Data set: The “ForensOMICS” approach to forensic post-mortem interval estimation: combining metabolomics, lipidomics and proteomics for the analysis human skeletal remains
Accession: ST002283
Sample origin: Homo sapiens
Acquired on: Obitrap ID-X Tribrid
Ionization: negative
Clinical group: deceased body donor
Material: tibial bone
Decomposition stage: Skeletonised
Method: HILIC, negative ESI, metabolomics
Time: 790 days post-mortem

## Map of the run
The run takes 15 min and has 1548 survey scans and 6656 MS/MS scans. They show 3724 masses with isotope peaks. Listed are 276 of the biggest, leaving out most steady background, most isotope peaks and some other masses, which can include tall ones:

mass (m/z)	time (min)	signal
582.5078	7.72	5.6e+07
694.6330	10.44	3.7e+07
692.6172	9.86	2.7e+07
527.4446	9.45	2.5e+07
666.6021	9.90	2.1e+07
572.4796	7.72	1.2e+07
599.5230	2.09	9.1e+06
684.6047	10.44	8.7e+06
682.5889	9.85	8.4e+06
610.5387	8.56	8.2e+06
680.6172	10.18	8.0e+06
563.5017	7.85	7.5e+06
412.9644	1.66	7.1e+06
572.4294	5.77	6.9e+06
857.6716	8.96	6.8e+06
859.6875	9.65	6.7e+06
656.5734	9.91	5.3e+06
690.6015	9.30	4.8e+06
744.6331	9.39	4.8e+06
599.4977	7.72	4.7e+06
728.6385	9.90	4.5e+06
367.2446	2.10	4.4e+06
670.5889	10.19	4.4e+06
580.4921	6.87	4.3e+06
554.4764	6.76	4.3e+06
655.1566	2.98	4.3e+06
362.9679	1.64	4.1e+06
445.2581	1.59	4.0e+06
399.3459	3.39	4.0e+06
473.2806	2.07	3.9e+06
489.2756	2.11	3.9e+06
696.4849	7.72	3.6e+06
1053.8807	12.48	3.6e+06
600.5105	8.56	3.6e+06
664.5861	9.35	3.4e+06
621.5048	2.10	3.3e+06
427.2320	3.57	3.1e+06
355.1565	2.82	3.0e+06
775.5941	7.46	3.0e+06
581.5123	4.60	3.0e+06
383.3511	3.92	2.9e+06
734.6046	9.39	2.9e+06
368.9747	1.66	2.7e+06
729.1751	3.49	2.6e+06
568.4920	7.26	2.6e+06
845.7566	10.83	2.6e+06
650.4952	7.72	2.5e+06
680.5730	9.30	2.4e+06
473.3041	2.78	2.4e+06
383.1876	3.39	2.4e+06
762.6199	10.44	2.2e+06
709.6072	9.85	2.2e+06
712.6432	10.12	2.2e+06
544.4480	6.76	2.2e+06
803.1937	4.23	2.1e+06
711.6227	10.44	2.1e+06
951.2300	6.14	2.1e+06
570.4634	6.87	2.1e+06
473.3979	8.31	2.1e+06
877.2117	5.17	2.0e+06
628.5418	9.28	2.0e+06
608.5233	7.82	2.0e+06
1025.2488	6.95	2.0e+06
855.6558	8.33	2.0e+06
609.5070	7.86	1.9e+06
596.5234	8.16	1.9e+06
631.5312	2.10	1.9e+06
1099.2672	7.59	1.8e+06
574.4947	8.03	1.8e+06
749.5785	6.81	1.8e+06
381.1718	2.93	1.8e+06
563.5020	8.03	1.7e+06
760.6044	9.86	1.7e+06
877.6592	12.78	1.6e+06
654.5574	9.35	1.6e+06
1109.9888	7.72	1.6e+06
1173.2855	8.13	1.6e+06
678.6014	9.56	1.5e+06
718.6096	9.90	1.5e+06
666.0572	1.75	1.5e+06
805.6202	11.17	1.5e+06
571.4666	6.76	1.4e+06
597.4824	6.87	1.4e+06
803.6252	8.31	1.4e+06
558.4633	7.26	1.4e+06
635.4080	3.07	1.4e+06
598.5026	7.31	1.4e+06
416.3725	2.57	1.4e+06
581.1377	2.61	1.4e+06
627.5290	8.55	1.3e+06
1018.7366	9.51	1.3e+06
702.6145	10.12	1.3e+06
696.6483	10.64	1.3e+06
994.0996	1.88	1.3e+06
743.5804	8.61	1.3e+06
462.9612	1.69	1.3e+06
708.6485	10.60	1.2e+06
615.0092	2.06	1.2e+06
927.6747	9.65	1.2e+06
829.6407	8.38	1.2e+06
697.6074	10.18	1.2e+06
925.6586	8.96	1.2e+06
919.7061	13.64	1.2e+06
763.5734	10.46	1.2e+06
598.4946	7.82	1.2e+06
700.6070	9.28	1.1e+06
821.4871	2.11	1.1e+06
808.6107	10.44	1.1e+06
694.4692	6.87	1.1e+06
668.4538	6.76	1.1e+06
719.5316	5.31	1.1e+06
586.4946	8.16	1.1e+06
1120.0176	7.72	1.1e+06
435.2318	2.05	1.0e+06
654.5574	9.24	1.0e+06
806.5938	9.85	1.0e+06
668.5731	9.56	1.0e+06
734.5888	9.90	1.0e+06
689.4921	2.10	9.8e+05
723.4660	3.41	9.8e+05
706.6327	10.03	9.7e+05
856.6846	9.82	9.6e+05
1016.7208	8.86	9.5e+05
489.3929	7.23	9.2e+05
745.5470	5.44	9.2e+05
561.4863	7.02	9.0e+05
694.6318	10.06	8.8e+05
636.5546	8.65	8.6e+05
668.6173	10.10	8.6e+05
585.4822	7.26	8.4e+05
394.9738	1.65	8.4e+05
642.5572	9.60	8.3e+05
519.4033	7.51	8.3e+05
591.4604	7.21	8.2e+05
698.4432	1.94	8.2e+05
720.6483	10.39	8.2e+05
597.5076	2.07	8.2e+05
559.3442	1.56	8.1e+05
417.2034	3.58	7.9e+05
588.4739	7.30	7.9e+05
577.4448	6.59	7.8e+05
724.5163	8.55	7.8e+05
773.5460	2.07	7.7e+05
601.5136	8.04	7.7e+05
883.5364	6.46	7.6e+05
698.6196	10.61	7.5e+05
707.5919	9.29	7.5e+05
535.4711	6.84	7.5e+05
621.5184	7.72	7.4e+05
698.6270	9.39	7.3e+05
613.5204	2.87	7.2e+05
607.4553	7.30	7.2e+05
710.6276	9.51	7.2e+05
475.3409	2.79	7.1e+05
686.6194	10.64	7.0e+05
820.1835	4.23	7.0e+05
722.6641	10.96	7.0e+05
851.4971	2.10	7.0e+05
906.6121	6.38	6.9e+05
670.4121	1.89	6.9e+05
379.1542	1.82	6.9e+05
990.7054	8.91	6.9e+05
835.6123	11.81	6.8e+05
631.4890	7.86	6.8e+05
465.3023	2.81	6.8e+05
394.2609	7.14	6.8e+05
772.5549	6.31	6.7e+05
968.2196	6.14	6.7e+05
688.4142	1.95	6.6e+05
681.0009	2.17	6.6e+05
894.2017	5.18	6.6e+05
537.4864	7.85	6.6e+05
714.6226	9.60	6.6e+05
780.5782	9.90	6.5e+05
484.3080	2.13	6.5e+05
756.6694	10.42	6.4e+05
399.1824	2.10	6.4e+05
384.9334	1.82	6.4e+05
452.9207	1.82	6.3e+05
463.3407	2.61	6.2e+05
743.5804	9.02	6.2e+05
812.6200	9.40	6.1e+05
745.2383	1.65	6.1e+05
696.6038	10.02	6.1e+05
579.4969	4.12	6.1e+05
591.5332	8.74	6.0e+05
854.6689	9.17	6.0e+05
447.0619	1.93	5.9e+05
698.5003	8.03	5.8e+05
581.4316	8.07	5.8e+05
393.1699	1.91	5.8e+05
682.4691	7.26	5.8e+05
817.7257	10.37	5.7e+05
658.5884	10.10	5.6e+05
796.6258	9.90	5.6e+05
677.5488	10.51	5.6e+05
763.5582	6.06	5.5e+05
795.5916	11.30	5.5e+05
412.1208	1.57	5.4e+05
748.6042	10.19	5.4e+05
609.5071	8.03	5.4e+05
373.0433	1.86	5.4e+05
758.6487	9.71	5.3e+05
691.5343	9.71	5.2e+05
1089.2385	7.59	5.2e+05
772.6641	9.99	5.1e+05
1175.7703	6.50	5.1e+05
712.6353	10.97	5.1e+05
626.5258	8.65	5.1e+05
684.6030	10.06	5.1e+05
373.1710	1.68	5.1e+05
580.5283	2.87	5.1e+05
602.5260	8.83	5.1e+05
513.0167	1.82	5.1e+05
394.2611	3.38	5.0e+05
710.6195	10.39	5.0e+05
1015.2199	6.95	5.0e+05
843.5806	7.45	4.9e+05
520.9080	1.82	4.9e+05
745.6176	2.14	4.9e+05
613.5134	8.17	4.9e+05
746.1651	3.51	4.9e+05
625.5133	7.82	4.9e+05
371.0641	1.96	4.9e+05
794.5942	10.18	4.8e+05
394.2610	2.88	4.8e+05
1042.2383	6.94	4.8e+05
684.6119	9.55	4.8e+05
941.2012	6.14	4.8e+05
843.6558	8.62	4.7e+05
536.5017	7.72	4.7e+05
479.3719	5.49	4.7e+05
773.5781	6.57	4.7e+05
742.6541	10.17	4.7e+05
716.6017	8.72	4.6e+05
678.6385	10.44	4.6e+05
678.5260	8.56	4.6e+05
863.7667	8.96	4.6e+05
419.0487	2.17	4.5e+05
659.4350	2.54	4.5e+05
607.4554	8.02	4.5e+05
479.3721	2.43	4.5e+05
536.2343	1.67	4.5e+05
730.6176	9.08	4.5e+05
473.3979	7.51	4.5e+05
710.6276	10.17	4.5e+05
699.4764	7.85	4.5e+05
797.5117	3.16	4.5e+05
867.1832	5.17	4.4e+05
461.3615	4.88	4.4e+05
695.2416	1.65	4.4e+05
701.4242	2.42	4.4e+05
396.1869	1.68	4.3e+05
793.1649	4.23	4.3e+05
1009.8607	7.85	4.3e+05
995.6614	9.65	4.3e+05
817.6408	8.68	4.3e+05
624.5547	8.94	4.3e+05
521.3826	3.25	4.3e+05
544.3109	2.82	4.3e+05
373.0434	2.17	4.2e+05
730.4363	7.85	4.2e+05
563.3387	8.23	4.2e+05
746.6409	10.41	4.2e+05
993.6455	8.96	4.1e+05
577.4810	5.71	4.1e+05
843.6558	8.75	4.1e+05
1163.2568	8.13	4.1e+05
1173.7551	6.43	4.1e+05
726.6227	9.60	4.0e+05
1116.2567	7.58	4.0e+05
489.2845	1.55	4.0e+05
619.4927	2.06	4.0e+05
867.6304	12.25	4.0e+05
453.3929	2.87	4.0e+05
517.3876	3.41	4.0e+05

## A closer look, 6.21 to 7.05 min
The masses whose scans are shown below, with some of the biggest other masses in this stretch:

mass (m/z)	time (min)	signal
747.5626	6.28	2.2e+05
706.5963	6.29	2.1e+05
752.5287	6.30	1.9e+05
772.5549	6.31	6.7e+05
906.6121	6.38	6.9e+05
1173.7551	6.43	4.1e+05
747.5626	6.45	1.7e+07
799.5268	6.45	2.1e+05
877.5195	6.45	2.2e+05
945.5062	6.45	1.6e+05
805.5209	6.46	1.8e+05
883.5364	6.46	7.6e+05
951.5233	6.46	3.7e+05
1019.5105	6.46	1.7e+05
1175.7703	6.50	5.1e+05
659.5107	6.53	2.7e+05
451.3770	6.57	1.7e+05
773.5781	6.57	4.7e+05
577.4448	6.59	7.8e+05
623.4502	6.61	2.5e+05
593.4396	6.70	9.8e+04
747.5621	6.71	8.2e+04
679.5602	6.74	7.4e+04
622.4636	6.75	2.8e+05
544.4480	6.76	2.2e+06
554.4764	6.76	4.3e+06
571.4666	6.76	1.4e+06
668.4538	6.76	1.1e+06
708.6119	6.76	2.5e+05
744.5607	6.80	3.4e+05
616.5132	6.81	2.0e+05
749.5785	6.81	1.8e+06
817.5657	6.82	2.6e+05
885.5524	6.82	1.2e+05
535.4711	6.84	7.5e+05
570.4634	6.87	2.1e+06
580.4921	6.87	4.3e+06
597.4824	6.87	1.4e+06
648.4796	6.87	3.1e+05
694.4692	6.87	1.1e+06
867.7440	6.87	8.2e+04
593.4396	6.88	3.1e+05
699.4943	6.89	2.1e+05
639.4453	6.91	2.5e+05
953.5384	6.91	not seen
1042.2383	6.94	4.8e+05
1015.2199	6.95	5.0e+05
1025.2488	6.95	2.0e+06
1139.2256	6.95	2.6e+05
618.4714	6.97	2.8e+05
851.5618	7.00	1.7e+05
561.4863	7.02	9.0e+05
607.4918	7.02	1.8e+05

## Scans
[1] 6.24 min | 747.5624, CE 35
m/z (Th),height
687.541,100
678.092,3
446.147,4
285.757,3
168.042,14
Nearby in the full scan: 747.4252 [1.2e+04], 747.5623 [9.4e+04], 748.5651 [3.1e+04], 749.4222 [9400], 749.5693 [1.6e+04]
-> Level 3: SM 34:1;O2 | C39H79N2O6P | [M+HCOO]-.
Peak formulas, by exact mass: m/z 687.541 C38H76N2O6P- loss of C2H4O2; m/z 168.042 C4H11NO4P-

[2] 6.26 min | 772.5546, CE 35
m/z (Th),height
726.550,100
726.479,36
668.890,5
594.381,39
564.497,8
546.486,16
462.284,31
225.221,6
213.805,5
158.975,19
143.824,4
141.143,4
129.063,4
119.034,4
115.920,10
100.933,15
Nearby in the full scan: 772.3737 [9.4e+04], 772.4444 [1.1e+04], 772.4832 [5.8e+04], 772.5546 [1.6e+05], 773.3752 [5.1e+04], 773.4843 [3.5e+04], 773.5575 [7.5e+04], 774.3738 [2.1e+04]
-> Ion formula C42H78NO11-; adduct and structure open. Confidence 0.98.
Peak formulas, by exact mass: m/z 726.550 C41H76NO9- loss of CH2O2; m/z 594.381 C29H56NO11- loss of C13H22; m/z 564.497 C35H66NO4-; m/z 546.486 C35H64NO3-; m/z 225.221 C15H29O-

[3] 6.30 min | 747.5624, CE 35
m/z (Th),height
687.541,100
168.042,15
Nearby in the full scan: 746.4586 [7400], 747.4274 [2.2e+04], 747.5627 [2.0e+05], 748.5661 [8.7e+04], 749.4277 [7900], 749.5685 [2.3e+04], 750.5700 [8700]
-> Fragments are those of a sphingomyelin. Mass fits SM 34:1;O2, C39H79N2O6P, as [M+HCOO]-.
Peak formulas, by exact mass: m/z 687.541 C38H76N2O6P- loss of C2H4O2; m/z 168.042 C4H11NO4P-

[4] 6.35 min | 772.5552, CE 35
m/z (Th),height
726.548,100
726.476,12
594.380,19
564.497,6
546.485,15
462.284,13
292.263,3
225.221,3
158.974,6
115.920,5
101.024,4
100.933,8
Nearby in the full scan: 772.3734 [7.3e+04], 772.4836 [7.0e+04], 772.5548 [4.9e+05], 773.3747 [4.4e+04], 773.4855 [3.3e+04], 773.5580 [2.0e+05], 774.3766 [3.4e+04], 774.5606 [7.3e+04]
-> Ion formula C42H78NO11-; adduct and structure open. Confidence 0.98. Likely class: Sphingolipids.
Peak formulas, by exact mass: m/z 726.548 C41H76NO9- loss of CH2O2; m/z 594.380 C29H56NO11- loss of C13H22; m/z 564.497 C35H66NO4-; m/z 546.485 C35H64NO3-; m/z 101.024 C4H5O3-

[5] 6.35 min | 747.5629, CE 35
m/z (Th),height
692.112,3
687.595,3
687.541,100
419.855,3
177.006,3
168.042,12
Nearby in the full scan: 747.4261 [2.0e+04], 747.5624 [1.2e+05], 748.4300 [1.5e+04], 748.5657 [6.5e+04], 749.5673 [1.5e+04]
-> Lipid: SM 34:1;O2 (C39H79N2O6P, [M+HCOO]-). Only the total of carbons and double bonds is known.
Peak formulas, by exact mass: m/z 687.541 C38H76N2O6P- loss of C2H4O2; m/z 168.042 C4H11NO4P-

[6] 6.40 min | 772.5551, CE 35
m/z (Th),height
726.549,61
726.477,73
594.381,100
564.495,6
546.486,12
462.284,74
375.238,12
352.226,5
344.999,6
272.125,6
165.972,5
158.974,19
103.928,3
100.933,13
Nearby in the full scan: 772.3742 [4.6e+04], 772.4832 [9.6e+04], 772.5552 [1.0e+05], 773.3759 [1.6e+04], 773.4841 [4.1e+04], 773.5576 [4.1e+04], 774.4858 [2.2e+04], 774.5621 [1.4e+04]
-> Ion formula C42H78NO11-; adduct and structure open. Confidence 0.98. Likely class: Sphingolipids.
Peak formulas, by exact mass: m/z 726.549 C41H76NO9- loss of CH2O2; m/z 594.381 C29H56NO11- loss of C13H22; m/z 564.495 C35H66NO4-; m/z 546.486 C35H64NO3-; m/z 375.238 C19H35O7-; m/z 352.226 C23H30NO2-

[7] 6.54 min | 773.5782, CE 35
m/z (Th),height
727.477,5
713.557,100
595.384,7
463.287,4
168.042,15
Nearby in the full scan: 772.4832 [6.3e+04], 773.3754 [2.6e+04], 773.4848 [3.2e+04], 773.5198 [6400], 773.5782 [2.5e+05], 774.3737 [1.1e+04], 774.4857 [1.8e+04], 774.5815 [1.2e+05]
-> Fragments are those of a sphingomyelin. Mass fits SM 36:2;O2, C41H81N2O6P, as [M+HCOO]-.
Peak formulas, by exact mass: m/z 713.557 C40H78N2O6P- loss of C2H4O2; m/z 168.042 C4H11NO4P-

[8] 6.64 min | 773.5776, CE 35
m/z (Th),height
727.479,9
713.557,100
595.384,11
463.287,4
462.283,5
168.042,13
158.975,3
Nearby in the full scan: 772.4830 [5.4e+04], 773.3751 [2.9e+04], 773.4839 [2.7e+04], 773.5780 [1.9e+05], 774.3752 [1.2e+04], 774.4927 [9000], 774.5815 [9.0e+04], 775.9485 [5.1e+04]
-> [M+HCOO]- of SM 36:2;O2, C41H81N2O6P (rule-based lipid annotation).
Peak formulas, by exact mass: m/z 713.557 C40H78N2O6P- loss of C2H4O2; m/z 168.042 C4H11NO4P-

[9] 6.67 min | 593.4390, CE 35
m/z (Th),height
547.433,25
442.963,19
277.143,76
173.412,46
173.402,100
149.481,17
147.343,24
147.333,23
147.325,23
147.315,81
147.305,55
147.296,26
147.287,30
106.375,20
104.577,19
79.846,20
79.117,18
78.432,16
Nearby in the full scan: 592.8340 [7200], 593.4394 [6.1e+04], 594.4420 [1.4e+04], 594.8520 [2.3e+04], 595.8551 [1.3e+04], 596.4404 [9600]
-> Ion formula probably C35H61O7-. A better scan would help confirm this. Much of the strong signal is not assigned to this ion.

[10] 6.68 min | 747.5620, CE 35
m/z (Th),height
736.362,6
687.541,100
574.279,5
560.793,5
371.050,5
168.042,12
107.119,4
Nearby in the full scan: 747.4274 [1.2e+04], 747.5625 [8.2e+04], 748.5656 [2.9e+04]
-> Level 3: SM 34:1;O2 | C39H79N2O6P | [M+HCOO]-. Sum composition; the individual chains are not resolved.
Peak formulas, by exact mass: m/z 687.541 C38H76N2O6P- loss of C2H4O2; m/z 168.042 C4H11NO4P-

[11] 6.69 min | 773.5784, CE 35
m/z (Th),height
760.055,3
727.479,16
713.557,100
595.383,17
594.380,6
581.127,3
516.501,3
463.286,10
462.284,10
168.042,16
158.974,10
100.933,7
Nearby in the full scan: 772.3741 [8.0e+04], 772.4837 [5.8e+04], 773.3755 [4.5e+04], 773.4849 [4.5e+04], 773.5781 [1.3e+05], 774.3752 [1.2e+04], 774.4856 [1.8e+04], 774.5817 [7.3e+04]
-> SM 36:2;O2, C41H81N2O6P, [M+HCOO]-; sphingomyelin by its class-specific fragments.
Peak formulas, by exact mass: m/z 713.557 C40H78N2O6P- loss of C2H4O2; m/z 168.042 C4H11NO4P-

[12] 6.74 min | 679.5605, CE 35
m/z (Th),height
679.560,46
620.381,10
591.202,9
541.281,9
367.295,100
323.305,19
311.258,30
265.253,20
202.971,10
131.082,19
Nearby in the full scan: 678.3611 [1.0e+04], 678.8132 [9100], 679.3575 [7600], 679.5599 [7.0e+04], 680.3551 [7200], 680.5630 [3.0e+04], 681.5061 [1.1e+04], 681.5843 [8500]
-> Ion formula C40H75N2O6-; adduct and structure open. Confidence 0.94.
Peak formulas, by exact mass: m/z 679.560 C40H75N2O6- (precursor); m/z 367.295 C21H39N2O3-; m/z 323.305 C20H39N2O-; m/z 311.258 C19H35O3-; m/z 265.253 C18H33O-; m/z 131.082 C5H11N2O2-

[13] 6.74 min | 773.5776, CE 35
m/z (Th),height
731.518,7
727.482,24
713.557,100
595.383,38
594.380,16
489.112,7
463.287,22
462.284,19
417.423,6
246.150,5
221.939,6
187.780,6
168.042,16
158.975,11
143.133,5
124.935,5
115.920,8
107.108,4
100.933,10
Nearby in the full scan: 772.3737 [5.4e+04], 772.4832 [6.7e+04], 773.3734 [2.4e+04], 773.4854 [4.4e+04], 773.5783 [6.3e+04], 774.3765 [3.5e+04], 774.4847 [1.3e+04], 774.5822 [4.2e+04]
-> [M+HCOO]- of SM 36:2;O2, C41H81N2O6P. Confidence 0.94.
Peak formulas, by exact mass: m/z 713.557 C40H78N2O6P- loss of C2H4O2; m/z 246.150 C15H20NO2-; m/z 168.042 C4H11NO4P-

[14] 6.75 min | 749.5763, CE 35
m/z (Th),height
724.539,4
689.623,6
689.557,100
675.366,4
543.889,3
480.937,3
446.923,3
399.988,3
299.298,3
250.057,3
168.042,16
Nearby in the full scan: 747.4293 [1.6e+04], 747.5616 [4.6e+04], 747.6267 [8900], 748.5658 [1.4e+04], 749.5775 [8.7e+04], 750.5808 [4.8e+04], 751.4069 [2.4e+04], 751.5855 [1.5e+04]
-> Lipid: SM 34:0;O2 (C39H81N2O6P, [M+HCOO]-).
Peak formulas, by exact mass: m/z 689.557 C38H78N2O6P- loss of C2H4O2; m/z 168.042 C4H11NO4P-

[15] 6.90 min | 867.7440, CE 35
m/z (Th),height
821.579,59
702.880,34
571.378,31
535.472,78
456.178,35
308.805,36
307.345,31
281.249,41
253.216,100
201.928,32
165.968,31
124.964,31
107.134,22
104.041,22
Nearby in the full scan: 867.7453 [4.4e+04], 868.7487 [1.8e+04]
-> Ion formula probably C56H99O6-. A better scan would help confirm this. Much of the strong signal is not assigned to this ion.

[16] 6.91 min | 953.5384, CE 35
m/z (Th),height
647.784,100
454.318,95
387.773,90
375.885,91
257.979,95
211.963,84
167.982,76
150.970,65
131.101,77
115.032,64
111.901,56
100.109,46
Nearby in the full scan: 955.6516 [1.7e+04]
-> Ion formula probably C48H83NaO15P-. This ion alone may not settle the call. Much of the strong signal is not assigned to this ion.

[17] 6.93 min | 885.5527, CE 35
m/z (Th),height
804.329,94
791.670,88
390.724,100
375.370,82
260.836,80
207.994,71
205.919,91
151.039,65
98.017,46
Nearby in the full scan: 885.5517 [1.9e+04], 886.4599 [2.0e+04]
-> Ion formula probably C47H82O13P-. A better scan would help confirm this. Much of the strong signal is not assigned to this ion.

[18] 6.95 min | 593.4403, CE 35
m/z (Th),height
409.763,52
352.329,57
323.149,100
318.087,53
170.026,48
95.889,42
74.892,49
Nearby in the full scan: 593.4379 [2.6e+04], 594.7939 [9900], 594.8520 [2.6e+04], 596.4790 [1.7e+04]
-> Ion formula probably C35H61O7-. This ion alone may not settle the call. Much of the strong signal is not assigned to this ion.

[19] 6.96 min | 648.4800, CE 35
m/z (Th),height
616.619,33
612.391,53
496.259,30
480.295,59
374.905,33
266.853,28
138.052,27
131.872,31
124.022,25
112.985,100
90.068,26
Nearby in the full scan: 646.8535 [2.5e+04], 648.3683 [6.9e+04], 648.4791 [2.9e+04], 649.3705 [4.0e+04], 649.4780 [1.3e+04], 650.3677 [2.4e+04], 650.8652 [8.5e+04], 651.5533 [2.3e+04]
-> Ion formula C36H67NNaO7-; adduct and structure open. This ion alone may not settle the call. Much of the strong signal is not assigned to this ion. The spectrum may be mixed.

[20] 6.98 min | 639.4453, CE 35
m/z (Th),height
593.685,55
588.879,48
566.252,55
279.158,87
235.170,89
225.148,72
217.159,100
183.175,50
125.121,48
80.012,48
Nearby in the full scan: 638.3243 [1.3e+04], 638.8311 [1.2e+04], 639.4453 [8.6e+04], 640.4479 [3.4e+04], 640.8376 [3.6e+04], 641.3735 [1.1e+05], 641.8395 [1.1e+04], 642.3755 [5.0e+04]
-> Ion formula probably C36H63O9-. This ion alone may not settle the call. Confidence 0.78.
Peak formulas, by exact mass: m/z 279.158 C16H23O4-; m/z 235.170 C15H23O2-; m/z 225.148 C13H21O3-; m/z 217.159 C15H21O-; m/z 183.175 C12H23O-

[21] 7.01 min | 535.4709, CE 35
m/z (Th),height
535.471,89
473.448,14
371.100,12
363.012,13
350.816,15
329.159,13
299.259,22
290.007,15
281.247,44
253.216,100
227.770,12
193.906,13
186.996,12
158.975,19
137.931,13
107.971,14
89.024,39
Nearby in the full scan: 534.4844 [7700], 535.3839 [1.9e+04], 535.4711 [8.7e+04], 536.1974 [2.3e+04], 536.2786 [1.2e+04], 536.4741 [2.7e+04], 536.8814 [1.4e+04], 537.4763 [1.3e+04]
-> Ion formula probably C34H63O4-. A better scan would help confirm this. Confidence 0.73.
Peak formulas, by exact mass: m/z 535.471 C34H63O4- (precursor); m/z 299.259 C18H35O3-; m/z 281.247 C18H33O2-; m/z 253.216 C16H29O2-; m/z 89.024 C3H5O3-

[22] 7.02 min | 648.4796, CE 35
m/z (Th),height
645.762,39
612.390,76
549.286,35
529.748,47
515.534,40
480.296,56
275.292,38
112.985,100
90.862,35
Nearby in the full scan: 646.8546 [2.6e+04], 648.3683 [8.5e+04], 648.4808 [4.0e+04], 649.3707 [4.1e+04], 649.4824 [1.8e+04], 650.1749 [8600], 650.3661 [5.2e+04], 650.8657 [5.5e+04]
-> Ion formula probably C36H67NNaO7-. This ion alone may not settle the call. Much of the strong signal is not assigned to this ion. The spectrum may be mixed.

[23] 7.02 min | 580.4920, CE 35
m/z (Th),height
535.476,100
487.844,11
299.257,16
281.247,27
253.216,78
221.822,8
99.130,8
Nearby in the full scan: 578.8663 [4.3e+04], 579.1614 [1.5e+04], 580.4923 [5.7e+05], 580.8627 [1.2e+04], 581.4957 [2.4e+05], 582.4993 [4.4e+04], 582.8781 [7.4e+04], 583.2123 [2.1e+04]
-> Ion formula C35H66NO5-; adduct and structure open. A better scan would help confirm this. Confidence 0.97.
Peak formulas, by exact mass: m/z 535.476 C34H63O4- loss of CH3NO; m/z 299.257 C18H35O3-; m/z 281.247 C18H33O2-; m/z 253.216 C16H29O2-

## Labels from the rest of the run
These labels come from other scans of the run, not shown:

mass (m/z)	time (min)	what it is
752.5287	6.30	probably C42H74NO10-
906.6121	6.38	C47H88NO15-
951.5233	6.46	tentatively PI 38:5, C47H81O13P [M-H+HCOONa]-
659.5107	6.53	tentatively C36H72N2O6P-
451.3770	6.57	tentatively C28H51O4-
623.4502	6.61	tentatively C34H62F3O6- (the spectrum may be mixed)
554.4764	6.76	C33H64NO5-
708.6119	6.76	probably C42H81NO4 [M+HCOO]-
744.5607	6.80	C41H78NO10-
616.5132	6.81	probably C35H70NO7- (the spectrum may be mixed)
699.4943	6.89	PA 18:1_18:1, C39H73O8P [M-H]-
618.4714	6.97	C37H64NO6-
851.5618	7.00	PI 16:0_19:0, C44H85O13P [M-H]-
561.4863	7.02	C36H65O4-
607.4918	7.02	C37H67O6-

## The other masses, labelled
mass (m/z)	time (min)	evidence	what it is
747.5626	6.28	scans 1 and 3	SM 34:1;O2, C39H79N2O6P [M+HCOO]-
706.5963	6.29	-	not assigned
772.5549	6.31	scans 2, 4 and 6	C42H78NO11-
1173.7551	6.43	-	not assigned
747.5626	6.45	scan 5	SM 34:1;O2, C39H79N2O6P [M+HCOO]-
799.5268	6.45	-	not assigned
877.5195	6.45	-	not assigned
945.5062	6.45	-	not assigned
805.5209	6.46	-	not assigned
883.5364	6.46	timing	probably [M-H]- of the molecule that gives 951.5233 (tentatively PI 38:5)
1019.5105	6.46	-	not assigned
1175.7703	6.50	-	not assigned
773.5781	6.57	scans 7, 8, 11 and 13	SM 36:2;O2, C41H81N2O6P [M+HCOO]-
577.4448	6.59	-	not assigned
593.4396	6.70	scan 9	tentatively C35H61O7- (the spectrum may be mixed)
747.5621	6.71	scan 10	SM 34:1;O2, C39H79N2O6P [M+HCOO]-
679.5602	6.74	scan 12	C40H75N2O6-
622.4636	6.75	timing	probably [M+HCOO+HCOONa]- of the molecule that gives 554.4764 (C32H63NO3)
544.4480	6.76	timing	probably [M+Cl]- of the molecule that gives 554.4764 (C32H63NO3)
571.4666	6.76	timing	probably [M+NO3]- of the molecule that gives 554.4764 (C32H63NO3)
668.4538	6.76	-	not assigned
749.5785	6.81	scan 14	SM 34:0;O2, C39H81N2O6P [M+HCOO]-
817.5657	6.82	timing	probably [M+HCOO+HCOONa]- of the molecule that gives 749.5785 (SM 34:0;O2)
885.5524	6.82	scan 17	tentatively C47H82O13P- (the spectrum may be mixed)
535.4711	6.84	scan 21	tentatively C34H63O4-
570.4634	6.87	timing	probably [M+Cl]- of the molecule that gives 580.4921 (C34H65NO3)
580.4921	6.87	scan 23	probably C35H66NO5-, which with 570.4634, 597.4824 and 648.4796 fits [M+HCOO]- of C34H65NO3
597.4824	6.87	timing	probably [M+NO3]- of the molecule that gives 580.4921 (C34H65NO3)
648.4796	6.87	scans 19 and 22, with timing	probably [M+HCOO+HCOONa]- of the molecule that gives 580.4921 (C34H65NO3)
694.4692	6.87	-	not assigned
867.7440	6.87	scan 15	tentatively C56H99O6- (the spectrum may be mixed)
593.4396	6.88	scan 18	tentatively C35H61O7- (the spectrum may be mixed)
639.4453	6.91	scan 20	tentatively C36H63O9-
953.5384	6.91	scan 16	tentatively C48H83NaO15P- (the spectrum may be mixed) (not in the survey scan, so doubtful)
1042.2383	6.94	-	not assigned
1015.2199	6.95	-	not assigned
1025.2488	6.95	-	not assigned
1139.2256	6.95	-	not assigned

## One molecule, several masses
- At 6.46 min, 2 masses probably come from one molecule, tentatively PI 38:5 (C47H81O13P): 951.5233 [M-H+HCOONa]- and 883.5364 [M-H]-.
- At 6.76 min, 4 masses probably come from one molecule, C32H63NO3: 554.4764 [M+HCOO]-, 544.4480 [M+Cl]-, 571.4666 [M+NO3]- and 622.4636 [M+HCOO+HCOONa]-.
- At 6.81 min, 2 masses probably come from one molecule, SM 34:0;O2 (C39H81N2O6P): 749.5785 [M+HCOO]- and 817.5657 [M+HCOO+HCOONa]-.
- At 6.87 min, 4 masses probably come from one molecule, C34H65NO3: 580.4921 [M+HCOO]-, 570.4634 [M+Cl]-, 597.4824 [M+NO3]- and 648.4796 [M+HCOO+HCOONa]-.